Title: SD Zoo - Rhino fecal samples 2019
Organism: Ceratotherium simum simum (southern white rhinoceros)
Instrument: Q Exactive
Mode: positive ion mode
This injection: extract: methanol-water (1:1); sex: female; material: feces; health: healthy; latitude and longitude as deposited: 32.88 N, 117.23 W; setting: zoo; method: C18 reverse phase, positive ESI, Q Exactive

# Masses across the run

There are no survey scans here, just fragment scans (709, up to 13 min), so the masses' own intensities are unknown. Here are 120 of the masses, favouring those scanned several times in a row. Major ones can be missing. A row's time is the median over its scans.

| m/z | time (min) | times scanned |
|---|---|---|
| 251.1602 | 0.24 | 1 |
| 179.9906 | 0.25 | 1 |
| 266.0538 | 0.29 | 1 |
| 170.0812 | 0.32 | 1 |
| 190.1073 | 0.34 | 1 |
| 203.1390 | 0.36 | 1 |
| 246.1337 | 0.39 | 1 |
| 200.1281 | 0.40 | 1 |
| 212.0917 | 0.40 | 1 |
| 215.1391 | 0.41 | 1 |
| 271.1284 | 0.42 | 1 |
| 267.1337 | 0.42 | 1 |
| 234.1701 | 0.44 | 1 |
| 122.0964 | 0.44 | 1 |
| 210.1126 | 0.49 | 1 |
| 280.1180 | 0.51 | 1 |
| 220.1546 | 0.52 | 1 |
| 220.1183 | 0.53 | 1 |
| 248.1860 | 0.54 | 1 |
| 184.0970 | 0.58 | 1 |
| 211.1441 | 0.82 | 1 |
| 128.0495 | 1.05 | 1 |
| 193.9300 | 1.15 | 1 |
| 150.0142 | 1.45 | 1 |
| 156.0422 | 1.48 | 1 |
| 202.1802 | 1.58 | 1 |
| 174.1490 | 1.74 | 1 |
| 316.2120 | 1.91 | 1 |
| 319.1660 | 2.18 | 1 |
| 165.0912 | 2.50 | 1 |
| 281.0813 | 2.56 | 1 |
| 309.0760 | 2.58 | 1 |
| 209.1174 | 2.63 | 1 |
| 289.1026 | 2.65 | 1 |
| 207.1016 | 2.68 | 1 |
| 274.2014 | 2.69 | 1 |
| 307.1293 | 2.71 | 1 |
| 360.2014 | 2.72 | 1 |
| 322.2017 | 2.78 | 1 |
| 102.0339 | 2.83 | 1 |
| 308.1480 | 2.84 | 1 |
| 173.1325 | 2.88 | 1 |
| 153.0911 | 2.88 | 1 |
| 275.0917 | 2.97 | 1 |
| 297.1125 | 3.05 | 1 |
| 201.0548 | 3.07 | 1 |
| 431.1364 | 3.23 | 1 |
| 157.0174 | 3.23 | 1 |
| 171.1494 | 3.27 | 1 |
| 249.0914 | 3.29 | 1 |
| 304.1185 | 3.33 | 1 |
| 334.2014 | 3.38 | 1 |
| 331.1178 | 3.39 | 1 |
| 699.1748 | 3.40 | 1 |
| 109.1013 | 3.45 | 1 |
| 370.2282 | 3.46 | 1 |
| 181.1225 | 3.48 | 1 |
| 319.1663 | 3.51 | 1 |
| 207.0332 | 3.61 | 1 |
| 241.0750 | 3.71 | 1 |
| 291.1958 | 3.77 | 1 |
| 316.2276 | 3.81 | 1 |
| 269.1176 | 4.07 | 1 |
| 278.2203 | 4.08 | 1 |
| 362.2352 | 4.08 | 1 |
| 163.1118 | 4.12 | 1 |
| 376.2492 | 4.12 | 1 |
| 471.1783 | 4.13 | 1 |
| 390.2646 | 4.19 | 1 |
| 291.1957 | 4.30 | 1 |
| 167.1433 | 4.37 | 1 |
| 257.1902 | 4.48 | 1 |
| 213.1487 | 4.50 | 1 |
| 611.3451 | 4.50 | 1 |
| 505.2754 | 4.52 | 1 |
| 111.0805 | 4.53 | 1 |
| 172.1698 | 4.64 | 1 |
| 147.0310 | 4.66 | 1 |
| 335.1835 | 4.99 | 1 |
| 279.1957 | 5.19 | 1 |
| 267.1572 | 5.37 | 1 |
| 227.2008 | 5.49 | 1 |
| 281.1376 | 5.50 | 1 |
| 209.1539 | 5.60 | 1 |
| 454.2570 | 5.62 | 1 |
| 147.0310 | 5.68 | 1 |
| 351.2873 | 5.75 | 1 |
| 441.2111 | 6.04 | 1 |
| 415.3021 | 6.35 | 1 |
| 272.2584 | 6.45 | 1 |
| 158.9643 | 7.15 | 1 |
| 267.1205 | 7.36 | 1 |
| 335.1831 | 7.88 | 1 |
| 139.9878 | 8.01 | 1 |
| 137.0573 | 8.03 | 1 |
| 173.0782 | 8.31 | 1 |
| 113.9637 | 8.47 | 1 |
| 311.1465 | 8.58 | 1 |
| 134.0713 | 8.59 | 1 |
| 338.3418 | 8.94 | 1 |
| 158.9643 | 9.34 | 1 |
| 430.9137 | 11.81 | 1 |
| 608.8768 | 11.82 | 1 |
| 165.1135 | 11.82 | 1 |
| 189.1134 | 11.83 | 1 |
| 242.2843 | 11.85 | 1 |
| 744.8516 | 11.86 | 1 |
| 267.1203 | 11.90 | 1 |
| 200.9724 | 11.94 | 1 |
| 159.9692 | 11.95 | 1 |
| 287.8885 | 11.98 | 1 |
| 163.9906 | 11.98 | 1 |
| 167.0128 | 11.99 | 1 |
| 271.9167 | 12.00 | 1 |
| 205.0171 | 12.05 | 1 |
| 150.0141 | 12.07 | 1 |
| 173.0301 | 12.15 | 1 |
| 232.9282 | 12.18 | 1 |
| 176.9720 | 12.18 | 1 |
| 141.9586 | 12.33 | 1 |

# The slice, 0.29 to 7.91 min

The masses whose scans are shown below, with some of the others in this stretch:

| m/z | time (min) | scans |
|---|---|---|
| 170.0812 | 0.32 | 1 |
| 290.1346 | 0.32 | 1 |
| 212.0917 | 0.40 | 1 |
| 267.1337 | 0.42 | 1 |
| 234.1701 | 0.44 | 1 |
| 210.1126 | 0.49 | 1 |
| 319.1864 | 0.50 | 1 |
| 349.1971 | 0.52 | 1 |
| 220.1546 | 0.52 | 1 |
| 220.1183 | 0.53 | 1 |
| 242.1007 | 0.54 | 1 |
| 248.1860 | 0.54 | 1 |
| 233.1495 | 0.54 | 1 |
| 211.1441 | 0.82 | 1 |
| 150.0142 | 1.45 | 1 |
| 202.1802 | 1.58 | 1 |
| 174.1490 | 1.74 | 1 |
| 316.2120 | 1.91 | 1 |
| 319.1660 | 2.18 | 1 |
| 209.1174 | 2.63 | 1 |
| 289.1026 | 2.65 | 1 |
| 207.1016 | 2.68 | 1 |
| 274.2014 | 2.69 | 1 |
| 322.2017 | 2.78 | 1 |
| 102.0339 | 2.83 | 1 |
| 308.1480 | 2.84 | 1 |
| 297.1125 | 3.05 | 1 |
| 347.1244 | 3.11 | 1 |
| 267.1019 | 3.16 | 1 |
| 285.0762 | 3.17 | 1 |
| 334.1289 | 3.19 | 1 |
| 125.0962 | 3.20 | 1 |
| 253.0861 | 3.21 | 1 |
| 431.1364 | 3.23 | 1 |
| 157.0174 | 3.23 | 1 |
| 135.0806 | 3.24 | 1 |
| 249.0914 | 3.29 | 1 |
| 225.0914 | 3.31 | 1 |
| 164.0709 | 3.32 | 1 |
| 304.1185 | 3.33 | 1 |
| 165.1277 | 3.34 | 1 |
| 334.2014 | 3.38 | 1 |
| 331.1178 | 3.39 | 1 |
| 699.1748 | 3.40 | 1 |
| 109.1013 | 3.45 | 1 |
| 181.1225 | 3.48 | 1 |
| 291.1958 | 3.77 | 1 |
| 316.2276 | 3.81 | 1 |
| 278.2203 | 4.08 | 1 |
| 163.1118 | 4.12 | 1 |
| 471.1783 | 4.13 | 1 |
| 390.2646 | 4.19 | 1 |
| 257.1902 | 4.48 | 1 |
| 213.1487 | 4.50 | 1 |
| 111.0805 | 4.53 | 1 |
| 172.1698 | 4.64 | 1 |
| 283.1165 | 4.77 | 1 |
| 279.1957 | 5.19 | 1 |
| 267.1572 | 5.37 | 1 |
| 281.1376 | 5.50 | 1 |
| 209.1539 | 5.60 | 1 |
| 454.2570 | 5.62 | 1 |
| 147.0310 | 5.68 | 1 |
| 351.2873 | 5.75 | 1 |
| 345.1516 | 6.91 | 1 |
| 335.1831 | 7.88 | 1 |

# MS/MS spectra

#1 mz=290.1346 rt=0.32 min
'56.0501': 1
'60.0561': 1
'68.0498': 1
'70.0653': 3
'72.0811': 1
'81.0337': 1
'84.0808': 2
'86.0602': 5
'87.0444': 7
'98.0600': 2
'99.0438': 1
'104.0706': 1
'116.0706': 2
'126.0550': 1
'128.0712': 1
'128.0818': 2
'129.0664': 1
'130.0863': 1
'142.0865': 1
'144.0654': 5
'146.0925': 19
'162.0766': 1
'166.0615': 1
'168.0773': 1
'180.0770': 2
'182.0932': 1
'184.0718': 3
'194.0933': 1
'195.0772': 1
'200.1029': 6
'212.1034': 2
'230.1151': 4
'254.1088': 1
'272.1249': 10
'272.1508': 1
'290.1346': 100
Ion C11H20N3O6+; neutral C11H19N3O6, RDBE 4; structure open.
Peaks:
56.0501 C3H6N+
68.0498 C4H6N+
70.0653 C4H8N+
72.0811 C4H10N+
81.0337 C5H5O+
84.0808 C5H10N+
86.0602 C4H8NO+
87.0444 C4H7O2+
98.0600 C5H8NO+ loss of C6H12N2O5
99.0438 C5H7O2+ loss of C6H13N3O4
104.0706 C4H10NO2+ loss of C7H10N2O4
116.0706 C5H10NO2+ loss of C6H10N2O4
126.0550 C6H8NO2+ loss of C5H12N2O4
128.0712 C6H10NO2+ loss of C5H10N2O4
128.0818 C5H10N3O+ loss of C6H10O5
129.0664 C5H9N2O2+ loss of C6H11NO4
130.0863 C6H12NO2+ loss of C5H8N2O4
142.0865 C7H12NO2+ loss of C4H8N2O4
144.0654 C6H10NO3+ loss of C5H10N2O3
146.0925 C5H12N3O2+ loss of C6H8O4
162.0766 C6H12NO4+ loss of C5H8N2O2
168.0773 C7H10N3O2+ loss of C4H10O4
180.0770 C8H10N3O2+
182.0932 C8H12N3O2+ loss of C3H8O4
184.0718 C7H10N3O3+ loss of C4H10O3
194.0933 C9H12N3O2+
195.0772 C9H11N2O3+
200.1029 C8H14N3O3+ loss of C3H6O3
212.1034 C9H14N3O3+ loss of C2H6O3
272.1249 C11H18N3O5+ loss of H2O
290.1346 C11H20N3O6+ (precursor)

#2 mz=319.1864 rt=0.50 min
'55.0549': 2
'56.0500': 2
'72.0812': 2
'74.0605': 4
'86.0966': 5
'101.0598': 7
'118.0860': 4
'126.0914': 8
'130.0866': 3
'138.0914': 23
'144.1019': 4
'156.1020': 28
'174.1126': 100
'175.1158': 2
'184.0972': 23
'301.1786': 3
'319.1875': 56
Ion formula probably C14H27N2O6+. Another ion of the same compound would help confirm this. Estimated probability 0.73.
Peaks:
86.0966 C5H12N+
101.0598 C5H9O2+
126.0914 C7H12NO+ loss of C7H15NO5
138.0914 C8H12NO+ loss of C6H15NO5
144.1019 C7H14NO2+ loss of C7H13NO4
156.1020 C8H14NO2+ loss of C6H13NO4
174.1126 C8H16NO3+ loss of C6H11NO3
184.0972 C9H14NO3+ loss of C5H13NO3
319.1875 C14H27N2O6+ (precursor)

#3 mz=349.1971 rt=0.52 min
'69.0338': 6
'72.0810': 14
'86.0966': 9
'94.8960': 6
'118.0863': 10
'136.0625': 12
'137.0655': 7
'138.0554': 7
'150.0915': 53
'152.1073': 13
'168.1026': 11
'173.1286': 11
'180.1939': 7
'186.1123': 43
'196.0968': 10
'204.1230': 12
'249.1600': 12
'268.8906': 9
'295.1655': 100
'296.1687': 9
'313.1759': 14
Ion C15H29N2O7+, likely [M+H]+ of C15H28N2O7; structure open. Estimated probability 0.90. Likely class: Carboxylic acids and derivatives.
Peaks:
69.0338 C4H5O+
72.0810 C4H10N+
86.0966 C5H12N+
118.0863 C5H12NO2+
136.0625 C7H8N2O+•
138.0554 C7H8NO2+
150.0915 C9H12NO+
152.1073 C9H14NO+ loss of C6H15NO6
168.1026 C9H14NO2+ loss of C6H15NO5
173.1286 C8H17N2O2+ loss of C7H12O5
186.1123 C9H16NO3+ loss of C6H13NO4
204.1230 C9H18NO4+ loss of C6H11NO3
249.1600 C14H21N2O2+
295.1655 C15H23N2O4+ loss of 3 H2O
313.1759 C15H25N2O5+ loss of 2 H2O

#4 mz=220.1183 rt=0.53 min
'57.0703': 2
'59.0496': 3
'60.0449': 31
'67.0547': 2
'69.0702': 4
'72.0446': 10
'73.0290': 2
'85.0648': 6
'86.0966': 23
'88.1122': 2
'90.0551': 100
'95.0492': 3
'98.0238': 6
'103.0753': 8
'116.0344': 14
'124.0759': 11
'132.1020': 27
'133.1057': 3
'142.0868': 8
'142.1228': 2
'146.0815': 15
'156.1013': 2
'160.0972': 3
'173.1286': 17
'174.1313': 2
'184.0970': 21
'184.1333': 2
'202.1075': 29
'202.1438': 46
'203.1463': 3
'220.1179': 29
Likely pantothenic acid, CC(C)(CO)C(O)C(=O)NCCC(=O)O (C9H17NO5, [M+H]+). Estimated probability 0.81.
Peaks:
60.0449 C2H6NO+ loss of C7H12O4
72.0446 C3H6NO+ loss of C6H12O4
85.0648 C5H9O+ loss of C4H9NO4
86.0966 C5H12N+ loss of C4H6O5
90.0551 C3H8NO2+ loss of C6H10O3
98.0238 C4H4NO2+
103.0753 C5H11O2+ (*C(O)C(C)(C)CO)
116.0344 C4H6NO3+ (*C(=O)NCCC(=O)O)
124.0759 C7H10NO+
132.1020 C6H14NO2+ loss of C3H4O3
142.0868 C7H12NO2+ loss of C2H6O3
146.0815 C6H12NO3+ (*NC(=O)C(O)C(C)(C)CO)
184.0970 C9H14NO3+ loss of 2 H2O
202.1075 C9H16NO4+ loss of H2O
220.1179 C9H18NO5+ (precursor)
Possible structures for C9H17NO5 [M+H]+ (probability):
pantothenic acid, CC(C)(CO)C(O)C(=O)NCCC(=O)O, p=0.81
not listed, p=0.19

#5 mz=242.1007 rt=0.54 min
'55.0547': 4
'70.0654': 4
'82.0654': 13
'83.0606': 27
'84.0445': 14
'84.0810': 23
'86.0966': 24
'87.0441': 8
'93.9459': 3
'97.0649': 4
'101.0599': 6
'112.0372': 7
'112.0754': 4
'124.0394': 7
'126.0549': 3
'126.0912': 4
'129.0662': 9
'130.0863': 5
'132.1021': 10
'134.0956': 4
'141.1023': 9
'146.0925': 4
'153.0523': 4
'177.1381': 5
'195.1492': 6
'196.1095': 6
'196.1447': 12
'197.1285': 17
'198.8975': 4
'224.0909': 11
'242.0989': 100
Elutes with scan 4, and together they fit one molecule, C9H17NO5, as [M+H]+ there and [M+Na]+ here. That would make the ion C9H17NNaO5+.
Peaks:
55.0547 C4H7+ loss of C5H10NNaO5
70.0654 C4H8N+ loss of C5H9NaO5
82.0654 C5H8N+ loss of C4H9NaO5
84.0445 C4H6NO+ loss of C5H11NaO4
84.0810 C5H10N+ loss of C4H7NaO5
86.0966 C5H12N+ loss of C4H5NaO5
87.0441 C4H7O2+ loss of C5H10NNaO3
97.0649 C6H9O+ loss of C3H8NNaO4
101.0599 C5H9O2+ loss of C4H8NNaO3
112.0372 C3H7NNaO2+ loss of C6H10O3
112.0754 C6H10NO+ loss of C3H7NaO4
124.0394 C6H6NO2+
126.0549 C6H8NO2+
126.0912 C7H12NO+ loss of C2H5NaO4
130.0863 C6H12NO2+ loss of C3H5NaO3
132.1021 C6H14NO2+ loss of C3H3NaO3
153.0523 C6H10NaO3+ loss of C3H7NO2
242.0989 C9H17NNaO5+ (precursor)
Possible structures for C9H17NO5 [M+Na]+ (probability):
pantothenic acid, CC(C)(CO)C(O)C(=O)NCCC(=O)O, p=0.43
not listed, p=0.57

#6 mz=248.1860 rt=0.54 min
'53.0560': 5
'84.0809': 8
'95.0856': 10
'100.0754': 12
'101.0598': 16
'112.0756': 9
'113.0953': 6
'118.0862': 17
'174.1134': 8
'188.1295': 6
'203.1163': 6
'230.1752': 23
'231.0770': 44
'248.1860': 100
Ion formula C12H26NO4+; adduct and structure open. Estimated probability 0.95.
Peaks:
84.0809 C5H10N+ loss of C7H16O4
95.0856 C7H11+
100.0754 C5H10NO+ loss of C7H16O3
101.0598 C5H9O2+ loss of C7H17NO2
112.0756 C6H10NO+
113.0953 C7H13O+ loss of C5H13NO3
118.0862 C5H12NO2+ loss of C7H14O2
174.1134 C8H16NO3+ loss of C4H10O
230.1752 C12H24NO3+ loss of H2O
248.1860 C12H26NO4+ (precursor)

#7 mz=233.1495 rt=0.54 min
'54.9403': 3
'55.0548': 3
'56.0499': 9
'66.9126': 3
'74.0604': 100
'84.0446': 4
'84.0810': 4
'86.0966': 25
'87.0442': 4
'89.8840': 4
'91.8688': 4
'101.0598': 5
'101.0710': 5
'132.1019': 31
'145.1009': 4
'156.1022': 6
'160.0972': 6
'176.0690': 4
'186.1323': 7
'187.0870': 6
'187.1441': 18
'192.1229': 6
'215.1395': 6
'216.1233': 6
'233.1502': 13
Ion C10H21N2O4+, likely [M+H]+ of C10H20N2O4; structure open. Estimated probability 0.96. Likely class: Carboxylic acids and derivatives.
Peaks:
56.0499 C3H6N+ loss of C7H15NO4
74.0604 C3H8NO+ loss of C7H13NO3
84.0810 C5H10N+ loss of C5H11NO4
86.0966 C5H12N+ loss of C5H9NO4
101.0598 C5H9O2+ loss of C5H12N2O2
101.0710 C4H9N2O+ loss of C6H12O3
132.1019 C6H14NO2+ loss of C4H7NO2
156.1022 C8H14NO2+ loss of C2H7NO2
160.0972 C7H14NO3+ loss of C3H7NO
187.1441 C9H19N2O2+ loss of CH2O2
192.1229 C8H18NO4+ loss of C2H3N
215.1395 C10H19N2O3+ loss of H2O
216.1233 C10H18NO4+ loss of NH3
233.1502 C10H21N2O4+ (precursor)

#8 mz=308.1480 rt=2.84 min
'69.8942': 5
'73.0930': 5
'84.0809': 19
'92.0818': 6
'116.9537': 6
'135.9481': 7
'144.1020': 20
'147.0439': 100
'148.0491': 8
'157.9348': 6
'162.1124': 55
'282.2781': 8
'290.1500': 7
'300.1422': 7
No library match. Formula: undetermined. Small ions: 162.1124 C7H16NO3+, 144.1020 C7H14NO2+, 84.0809 C5H10N+. Often a marker: 84.0809 (lysine or pipecolate immonium); isomers are possible.

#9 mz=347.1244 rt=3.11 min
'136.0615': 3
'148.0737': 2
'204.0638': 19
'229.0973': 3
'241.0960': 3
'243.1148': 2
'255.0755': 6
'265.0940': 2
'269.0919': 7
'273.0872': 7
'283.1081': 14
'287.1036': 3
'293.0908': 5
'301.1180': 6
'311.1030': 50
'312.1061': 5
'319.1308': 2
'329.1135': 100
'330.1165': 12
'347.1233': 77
Ion C17H19N2O6+, likely [M+H]+ of C17H18N2O6; structure open. Estimated probability 0.90.
Peaks:
269.0919 C15H13N2O3+ loss of C2H6O3
273.0872 C14H13N2O4+ loss of C3H6O2
283.1081 C16H15N2O3+ loss of CH2O2 + H2O
301.1180 C16H17N2O4+ loss of CH2O2
311.1030 C17H15N2O4+ loss of 2 H2O
329.1135 C17H17N2O5+ loss of H2O
347.1233 C17H19N2O6+ (precursor)
Possible structures for C17H18N2O6 [M+H]+ (probability):
O=Cc1cc(CCC(=O)O)c(Cc2[nH]c(C=O)cc2CCC(=O)O)[nH]1, p=0.21
not listed, p=0.79

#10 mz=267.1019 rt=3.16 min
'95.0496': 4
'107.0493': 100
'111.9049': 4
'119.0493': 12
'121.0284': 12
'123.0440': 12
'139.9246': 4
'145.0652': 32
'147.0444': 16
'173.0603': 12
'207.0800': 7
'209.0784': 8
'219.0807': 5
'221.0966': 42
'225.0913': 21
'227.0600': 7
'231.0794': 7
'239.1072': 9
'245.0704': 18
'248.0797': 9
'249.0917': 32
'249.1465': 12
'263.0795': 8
Ion formula C17H15O3+; adduct and structure open. Estimated probability 1.00.
Peaks:
95.0496 C6H7O+ loss of C11H8O2
107.0493 C7H7O+ loss of C10H8O2
119.0493 C8H7O+ loss of C9H8O2
121.0284 C7H5O2+ loss of C10H10O
123.0440 C7H7O2+ loss of C10H8O
145.0652 C10H9O+ loss of C7H6O2
147.0444 C9H7O2+ loss of C8H8O
173.0603 C11H9O2+ loss of C6H6O
207.0800 C15H11O+ loss of C2H4O2
219.0807 C16H11O+ loss of CH4O2
221.0966 C16H13O+ loss of CH2O2
225.0913 C15H13O2+ loss of C2H2O
239.1072 C16H15O2+ loss of CO
249.0917 C17H13O2+ loss of H2O

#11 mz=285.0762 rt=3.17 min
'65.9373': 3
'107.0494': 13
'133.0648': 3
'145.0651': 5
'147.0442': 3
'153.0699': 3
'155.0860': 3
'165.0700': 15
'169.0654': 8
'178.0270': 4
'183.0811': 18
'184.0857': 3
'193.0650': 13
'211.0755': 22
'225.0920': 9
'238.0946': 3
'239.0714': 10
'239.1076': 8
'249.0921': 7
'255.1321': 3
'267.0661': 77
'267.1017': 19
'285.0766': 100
Ion formula C16H13O5+; adduct and structure open. Estimated probability 1.00.
Peaks:
107.0494 C7H7O+ loss of C9H6O4
133.0648 C9H9O+ loss of C7H4O4
145.0651 C10H9O+ loss of C6H4O4
147.0442 C9H7O2+ loss of C7H6O3
155.0860 C12H11+ loss of C4H2O5
165.0700 C13H9+ loss of C3H4O5
169.0654 C12H9O+ loss of C4H4O4
183.0811 C13H11O+ loss of C3H2O4
193.0650 C14H9O+ loss of C2H4O4
211.0755 C14H11O2+ loss of C2H2O3
239.0714 C15H11O3+ loss of CH2O2
267.0661 C16H11O4+ loss of H2O
285.0766 C16H13O5+ (precursor)
Possible structures for C16H12O5 [M+H]+ (probability):
brazilein, O=C1C=C2CC3(O)COc4cc(O)ccc4C3=C2C=C1O, p=0.15
not listed, p=0.85

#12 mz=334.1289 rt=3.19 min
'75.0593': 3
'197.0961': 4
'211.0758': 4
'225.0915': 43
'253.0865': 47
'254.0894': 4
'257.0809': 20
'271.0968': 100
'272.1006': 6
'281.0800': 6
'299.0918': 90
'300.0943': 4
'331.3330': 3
Ion formula C17H20NO6+; adduct and structure open. Estimated probability 1.00.
Peaks:
211.0758 C14H11O2+ loss of C3H9NO4
225.0915 C15H13O2+ loss of C2H7NO4
253.0865 C16H13O3+
257.0809 C15H13O4+ loss of C2H7NO2
271.0968 C16H15O4+ loss of CH5NO2
299.0918 C17H15O5+ loss of H2O + NH3

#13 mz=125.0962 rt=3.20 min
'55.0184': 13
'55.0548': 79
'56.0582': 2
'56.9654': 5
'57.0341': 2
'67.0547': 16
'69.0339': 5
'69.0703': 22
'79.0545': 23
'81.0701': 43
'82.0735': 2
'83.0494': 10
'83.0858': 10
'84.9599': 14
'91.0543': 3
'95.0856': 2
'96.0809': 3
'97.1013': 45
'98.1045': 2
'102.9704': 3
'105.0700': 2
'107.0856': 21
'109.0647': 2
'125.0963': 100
Ion formula C8H13O+; adduct and structure open. Estimated probability 1.00.
Peaks:
55.0184 C3H3O+ loss of C5H10
55.0548 C4H7+ loss of C4H6O
67.0547 C5H7+ loss of C3H6O
69.0339 C4H5O+ loss of C4H8
69.0703 C5H9+ loss of C3H4O
79.0545 C6H7+ loss of C2H6O
81.0701 C6H9+ loss of C2H4O
83.0494 C5H7O+ loss of C3H6
83.0858 C6H11+ loss of C2H2O
97.1013 C7H13+ loss of CO
107.0856 C8H11+ loss of H2O
125.0963 C8H13O+ (precursor)

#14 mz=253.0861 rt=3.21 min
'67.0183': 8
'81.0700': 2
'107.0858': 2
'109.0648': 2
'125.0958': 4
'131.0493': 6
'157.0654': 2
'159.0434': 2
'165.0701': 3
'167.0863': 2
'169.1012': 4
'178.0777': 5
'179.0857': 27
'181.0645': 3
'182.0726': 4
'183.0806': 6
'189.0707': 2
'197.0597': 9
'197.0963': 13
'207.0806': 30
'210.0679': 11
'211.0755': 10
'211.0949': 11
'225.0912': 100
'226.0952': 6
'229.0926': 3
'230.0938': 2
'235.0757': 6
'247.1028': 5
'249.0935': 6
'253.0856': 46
Ion formula C16H13O3+; adduct and structure open. Estimated probability 1.00.
Peaks:
67.0183 C4H3O+ loss of C12H10O2
131.0493 C9H7O+ loss of C7H6O2
179.0857 C14H11+ loss of C2H2O3
183.0806 C13H11O+ loss of C3H2O2
197.0597 C13H9O2+ loss of C3H4O
197.0963 C14H13O+ loss of C2O2
207.0806 C15H11O+ loss of CH2O2
210.0679 C14H10O2+•
211.0755 C14H11O2+ loss of C2H2O
225.0912 C15H13O2+ loss of CO
235.0757 C16H11O2+ loss of H2O
253.0856 C16H13O3+ (precursor)

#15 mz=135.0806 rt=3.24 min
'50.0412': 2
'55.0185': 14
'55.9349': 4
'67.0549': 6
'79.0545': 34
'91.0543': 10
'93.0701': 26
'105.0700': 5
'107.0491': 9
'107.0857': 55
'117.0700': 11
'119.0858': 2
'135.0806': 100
Ion formula C9H11O+; adduct and structure open. Estimated probability 1.00.
Peaks:
55.0185 C3H3O+ loss of C6H8
67.0549 C5H7+ loss of C4H4O
79.0545 C6H7+ loss of C3H4O
91.0543 C7H7+ loss of C2H4O
93.0701 C7H9+ loss of C2H2O
105.0700 C8H9+ loss of CH2O
107.0491 C7H7O+ loss of C2H4
107.0857 C8H11+ loss of CO
117.0700 C9H9+ loss of H2O
135.0806 C9H11O+ (precursor)

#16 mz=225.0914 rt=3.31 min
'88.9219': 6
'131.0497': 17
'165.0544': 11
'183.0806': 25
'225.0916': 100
Ion formula C15H13O2+; adduct and structure open. Estimated probability 0.91.
Peaks:
131.0497 C9H7O+ loss of C6H6O
183.0806 C13H11O+ loss of C2H2O
225.0916 C15H13O2+ (precursor)
Possible structures for C15H12O2 [M+H]+ (probability):
1-(4-hydroxyphenyl)-1H-inden-5-ol, Oc1ccc(C2C=Cc3cc(O)ccc32)cc1, p=0.08
3H-cyclopenta[a]naphthalen-2-yl acetate, CC(=O)OC1=Cc2c(ccc3ccccc23)C1, p=0.05
3-(2-hydroxyphenyl)-2,3-dihydroinden-1-one, O=C1CC(c2ccccc2O)c2ccccc21, p=0.03
phenyl 4-methylcyclohepta-1,3,5,6-tetraene-1-carboxylate, CC1=CC=C(C(=O)Oc2ccccc2)C=C=C1, p=0.03
not listed, p=0.81

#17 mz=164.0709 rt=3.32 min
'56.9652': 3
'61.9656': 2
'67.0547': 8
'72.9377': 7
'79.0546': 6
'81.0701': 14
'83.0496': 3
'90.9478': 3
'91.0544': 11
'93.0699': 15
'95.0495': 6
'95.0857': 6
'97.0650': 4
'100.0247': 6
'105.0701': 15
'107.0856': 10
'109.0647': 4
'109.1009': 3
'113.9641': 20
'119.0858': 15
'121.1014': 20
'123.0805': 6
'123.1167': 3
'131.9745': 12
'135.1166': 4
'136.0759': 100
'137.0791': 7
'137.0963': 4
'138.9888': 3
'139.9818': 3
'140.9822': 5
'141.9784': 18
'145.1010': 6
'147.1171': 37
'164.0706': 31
Ion formula C9H10NO2+; adduct and structure open. Estimated probability 0.98.
Peaks:
67.0547 C5H7+ loss of C4H3NO2
79.0546 C6H7+ loss of C3H3NO2
81.0701 C6H9+ loss of C3HNO2
91.0544 C7H7+ loss of C2H3NO2
93.0699 C7H9+ loss of C2HNO2
95.0495 C6H7O+ loss of C3H3NO
97.0650 C6H9O+ loss of C3HNO
105.0701 C8H9+ loss of CHNO2
109.0647 C7H9O+ loss of C2HNO
136.0759 C8H10NO+ loss of CO
164.0706 C9H10NO2+ (precursor)
Possible structures for C9H11NO3 [M+H-H2O]+ (probability):
Tyrosine, NC(Cc1ccc(O)cc1)C(=O)O, p=0.15
2-(2-imino-6-oxocyclohexylidene)propanoic acid, CC(C(=O)O)=C1C(=N)CCCC1=O, p=0.05
CC(=O)c1c(CO)cnc(C)c1O, p=0.04
3-Hydroxyphenylalanine, NC(Cc1cccc(O)c1)C(=O)O, p=0.03
not listed, p=0.73

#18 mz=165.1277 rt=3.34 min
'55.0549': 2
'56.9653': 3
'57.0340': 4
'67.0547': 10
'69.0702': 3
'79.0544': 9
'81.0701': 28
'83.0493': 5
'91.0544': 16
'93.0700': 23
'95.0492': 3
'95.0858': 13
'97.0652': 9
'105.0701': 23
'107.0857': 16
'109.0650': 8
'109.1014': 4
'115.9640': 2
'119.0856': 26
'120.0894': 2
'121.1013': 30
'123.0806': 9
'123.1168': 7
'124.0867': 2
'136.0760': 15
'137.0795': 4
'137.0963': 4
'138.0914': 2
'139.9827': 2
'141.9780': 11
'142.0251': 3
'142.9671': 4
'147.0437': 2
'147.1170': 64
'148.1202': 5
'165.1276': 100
Ion formula C11H17O+; adduct and structure open. Estimated probability 1.00. Likely class: Organooxygen compounds.
Peaks:
57.0340 C3H5O+ loss of C8H12
67.0547 C5H7+ loss of C6H10O
69.0702 C5H9+ loss of C6H8O
79.0544 C6H7+ loss of C5H10O
81.0701 C6H9+ loss of C5H8O
83.0493 C5H7O+ loss of C6H10
91.0544 C7H7+ loss of C4H10O
93.0700 C7H9+ loss of C4H8O
95.0492 C6H7O+ loss of C5H10
95.0858 C7H11+ loss of C4H6O
97.0652 C6H9O+ loss of C5H8
105.0701 C8H9+ loss of C3H8O
107.0857 C8H11+ loss of C3H6O
109.0650 C7H9O+ loss of C4H8
109.1014 C8H13+ loss of C3H4O
119.0856 C9H11+ loss of C2H6O
121.1013 C9H13+ loss of C2H4O
123.0806 C8H11O+ loss of C3H6
123.1168 C9H15+ loss of C2H2O
137.0963 C9H13O+ loss of C2H4
147.1170 C11H15+ loss of H2O
165.1276 C11H17O+ (precursor)

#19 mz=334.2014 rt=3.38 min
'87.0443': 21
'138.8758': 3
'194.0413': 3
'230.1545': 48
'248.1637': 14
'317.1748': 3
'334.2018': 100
Ion formula C19H28NO4+; adduct and structure open. Estimated probability 0.99.
Peaks:
87.0443 C4H7O2+
230.1545 C15H20NO+ loss of C4H8O3
317.1748 C19H25O4+ loss of NH3
334.2018 C19H28NO4+ (precursor)

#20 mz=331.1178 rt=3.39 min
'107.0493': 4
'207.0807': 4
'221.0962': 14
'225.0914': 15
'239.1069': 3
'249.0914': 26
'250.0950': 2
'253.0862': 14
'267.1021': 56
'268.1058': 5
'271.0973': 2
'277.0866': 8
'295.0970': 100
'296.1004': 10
Ion C18H19O6+, likely [M+H]+ of C18H18O6; structure open. Estimated probability 0.91.
Peaks:
107.0493 C7H7O+
221.0962 C16H13O+ loss of C2H6O5
225.0914 C15H13O2+ loss of C3H6O4
249.0914 C17H13O2+
253.0862 C16H13O3+ loss of C2H6O3
267.1021 C17H15O3+ loss of CH2O2 + H2O
277.0866 C18H13O3+ loss of 3 H2O
295.0970 C18H15O4+ loss of 2 H2O
Possible structures for C18H18O6 [M+H]+ (probability):
O=C(O)CCc1ccc(O)c(-c2cc(CCC(=O)O)ccc2O)c1, p=0.26
O=C(O)CCc1ccc(Oc2cc(CCC(=O)O)ccc2O)cc1, p=0.08
not listed, p=0.66

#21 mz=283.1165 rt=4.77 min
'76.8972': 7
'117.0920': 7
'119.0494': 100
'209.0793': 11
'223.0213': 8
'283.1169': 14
Ion formula probably C13H16N4NaO2+. Estimated probability 0.54.
Peaks:
117.0920 C6H13O2+ loss of C7H3N4Na
119.0494 C8H7O+ loss of C5H9N4NaO
209.0793 C10H10N4Na+ loss of C3H6O2
283.1169 C13H16N4NaO2+ (precursor)
Possible structures for C13H16N4O2 [M+Na]+ (probability):
Diaveridine, COc1ccc(Cc2cnc(N)nc2N)cc1OC, p=0.13
not listed, p=0.87

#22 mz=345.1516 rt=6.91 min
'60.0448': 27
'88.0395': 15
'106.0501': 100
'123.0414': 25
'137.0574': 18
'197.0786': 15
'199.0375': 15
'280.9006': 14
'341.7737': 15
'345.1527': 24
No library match. Formula: undetermined. Small ions: 106.0501 C3H8NO3+, 88.0395 C3H6NO2+, 60.0448 C2H6NO+.

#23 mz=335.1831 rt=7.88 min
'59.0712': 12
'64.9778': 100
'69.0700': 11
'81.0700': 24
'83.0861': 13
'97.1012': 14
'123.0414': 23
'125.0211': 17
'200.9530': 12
Ion formula probably C17H28NaO5+. The call may need more than this one scan. Some main peaks are unassigned, so the spectrum may be mixed.

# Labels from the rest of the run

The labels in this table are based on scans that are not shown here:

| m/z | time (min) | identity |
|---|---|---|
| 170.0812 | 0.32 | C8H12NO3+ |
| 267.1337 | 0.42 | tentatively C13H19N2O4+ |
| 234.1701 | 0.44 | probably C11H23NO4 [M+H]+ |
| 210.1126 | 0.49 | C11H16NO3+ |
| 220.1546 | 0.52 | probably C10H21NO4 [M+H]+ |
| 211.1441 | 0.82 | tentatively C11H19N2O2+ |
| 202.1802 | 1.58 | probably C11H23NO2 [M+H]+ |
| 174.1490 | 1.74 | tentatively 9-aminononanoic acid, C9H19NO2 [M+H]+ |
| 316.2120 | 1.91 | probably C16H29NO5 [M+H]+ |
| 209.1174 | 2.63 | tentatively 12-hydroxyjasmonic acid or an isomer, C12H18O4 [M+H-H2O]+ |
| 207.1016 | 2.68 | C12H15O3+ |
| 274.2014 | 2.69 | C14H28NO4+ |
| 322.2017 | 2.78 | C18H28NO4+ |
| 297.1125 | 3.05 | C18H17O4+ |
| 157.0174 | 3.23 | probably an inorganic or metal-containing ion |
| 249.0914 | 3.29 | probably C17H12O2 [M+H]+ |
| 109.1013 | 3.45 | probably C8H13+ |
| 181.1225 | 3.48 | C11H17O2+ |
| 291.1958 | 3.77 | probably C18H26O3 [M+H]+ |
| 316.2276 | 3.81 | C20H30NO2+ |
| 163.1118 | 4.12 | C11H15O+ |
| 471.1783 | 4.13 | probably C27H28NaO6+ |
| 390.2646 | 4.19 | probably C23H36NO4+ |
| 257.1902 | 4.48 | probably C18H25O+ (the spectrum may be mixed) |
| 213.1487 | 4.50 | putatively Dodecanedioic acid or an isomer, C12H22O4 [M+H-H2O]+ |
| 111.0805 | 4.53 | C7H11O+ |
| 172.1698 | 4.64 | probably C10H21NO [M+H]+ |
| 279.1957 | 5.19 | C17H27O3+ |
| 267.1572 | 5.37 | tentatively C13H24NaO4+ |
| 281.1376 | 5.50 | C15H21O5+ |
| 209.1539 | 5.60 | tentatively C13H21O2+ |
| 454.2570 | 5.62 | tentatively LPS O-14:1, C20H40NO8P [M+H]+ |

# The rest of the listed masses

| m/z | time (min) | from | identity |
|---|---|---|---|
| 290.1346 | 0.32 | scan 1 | C11H20N3O6+ |
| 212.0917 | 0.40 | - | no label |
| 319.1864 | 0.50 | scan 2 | tentatively C14H27N2O6+ |
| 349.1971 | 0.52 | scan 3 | probably C15H28N2O7 [M+H]+ |
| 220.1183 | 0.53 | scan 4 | likely pantothenic acid, C9H17NO5 [M+H]+ |
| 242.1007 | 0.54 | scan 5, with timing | probably [M+Na]+ of the molecule that gives 220.1183 (likely pantothenic acid) |
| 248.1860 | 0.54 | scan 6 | C12H26NO4+ |
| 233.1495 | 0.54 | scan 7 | probably C10H20N2O4 [M+H]+ |
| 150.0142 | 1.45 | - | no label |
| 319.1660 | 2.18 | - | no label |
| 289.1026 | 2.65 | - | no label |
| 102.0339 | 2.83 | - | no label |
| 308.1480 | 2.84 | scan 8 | no label |
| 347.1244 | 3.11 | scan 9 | probably C17H18N2O6 [M+H]+ |
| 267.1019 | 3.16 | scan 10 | C17H15O3+ |
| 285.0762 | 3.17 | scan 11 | C16H13O5+ |
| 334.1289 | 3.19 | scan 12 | C17H20NO6+ |
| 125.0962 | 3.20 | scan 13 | C8H13O+ |
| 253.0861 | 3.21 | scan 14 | C16H13O3+ |
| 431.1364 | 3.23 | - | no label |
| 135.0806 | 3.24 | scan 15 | C9H11O+ |
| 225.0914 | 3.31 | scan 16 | C15H13O2+ |
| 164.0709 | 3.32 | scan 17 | C9H10NO2+ |
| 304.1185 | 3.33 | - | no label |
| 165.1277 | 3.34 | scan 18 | C11H17O+ |
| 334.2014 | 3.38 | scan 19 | C19H28NO4+ |
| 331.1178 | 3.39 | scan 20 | probably C18H18O6 [M+H]+ |
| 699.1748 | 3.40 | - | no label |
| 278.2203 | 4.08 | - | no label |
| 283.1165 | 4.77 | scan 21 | tentatively C13H16N4NaO2+ |
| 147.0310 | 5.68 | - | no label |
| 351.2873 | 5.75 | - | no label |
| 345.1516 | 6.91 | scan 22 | no label |
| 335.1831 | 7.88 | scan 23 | tentatively C17H28NaO5+ (the spectrum may be mixed) |

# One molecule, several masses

- At 0.53 min, 2 masses probably come from one molecule, likely pantothenic acid (C9H17NO5): 220.1183 [M+H]+ and 242.1007 [M+Na]+.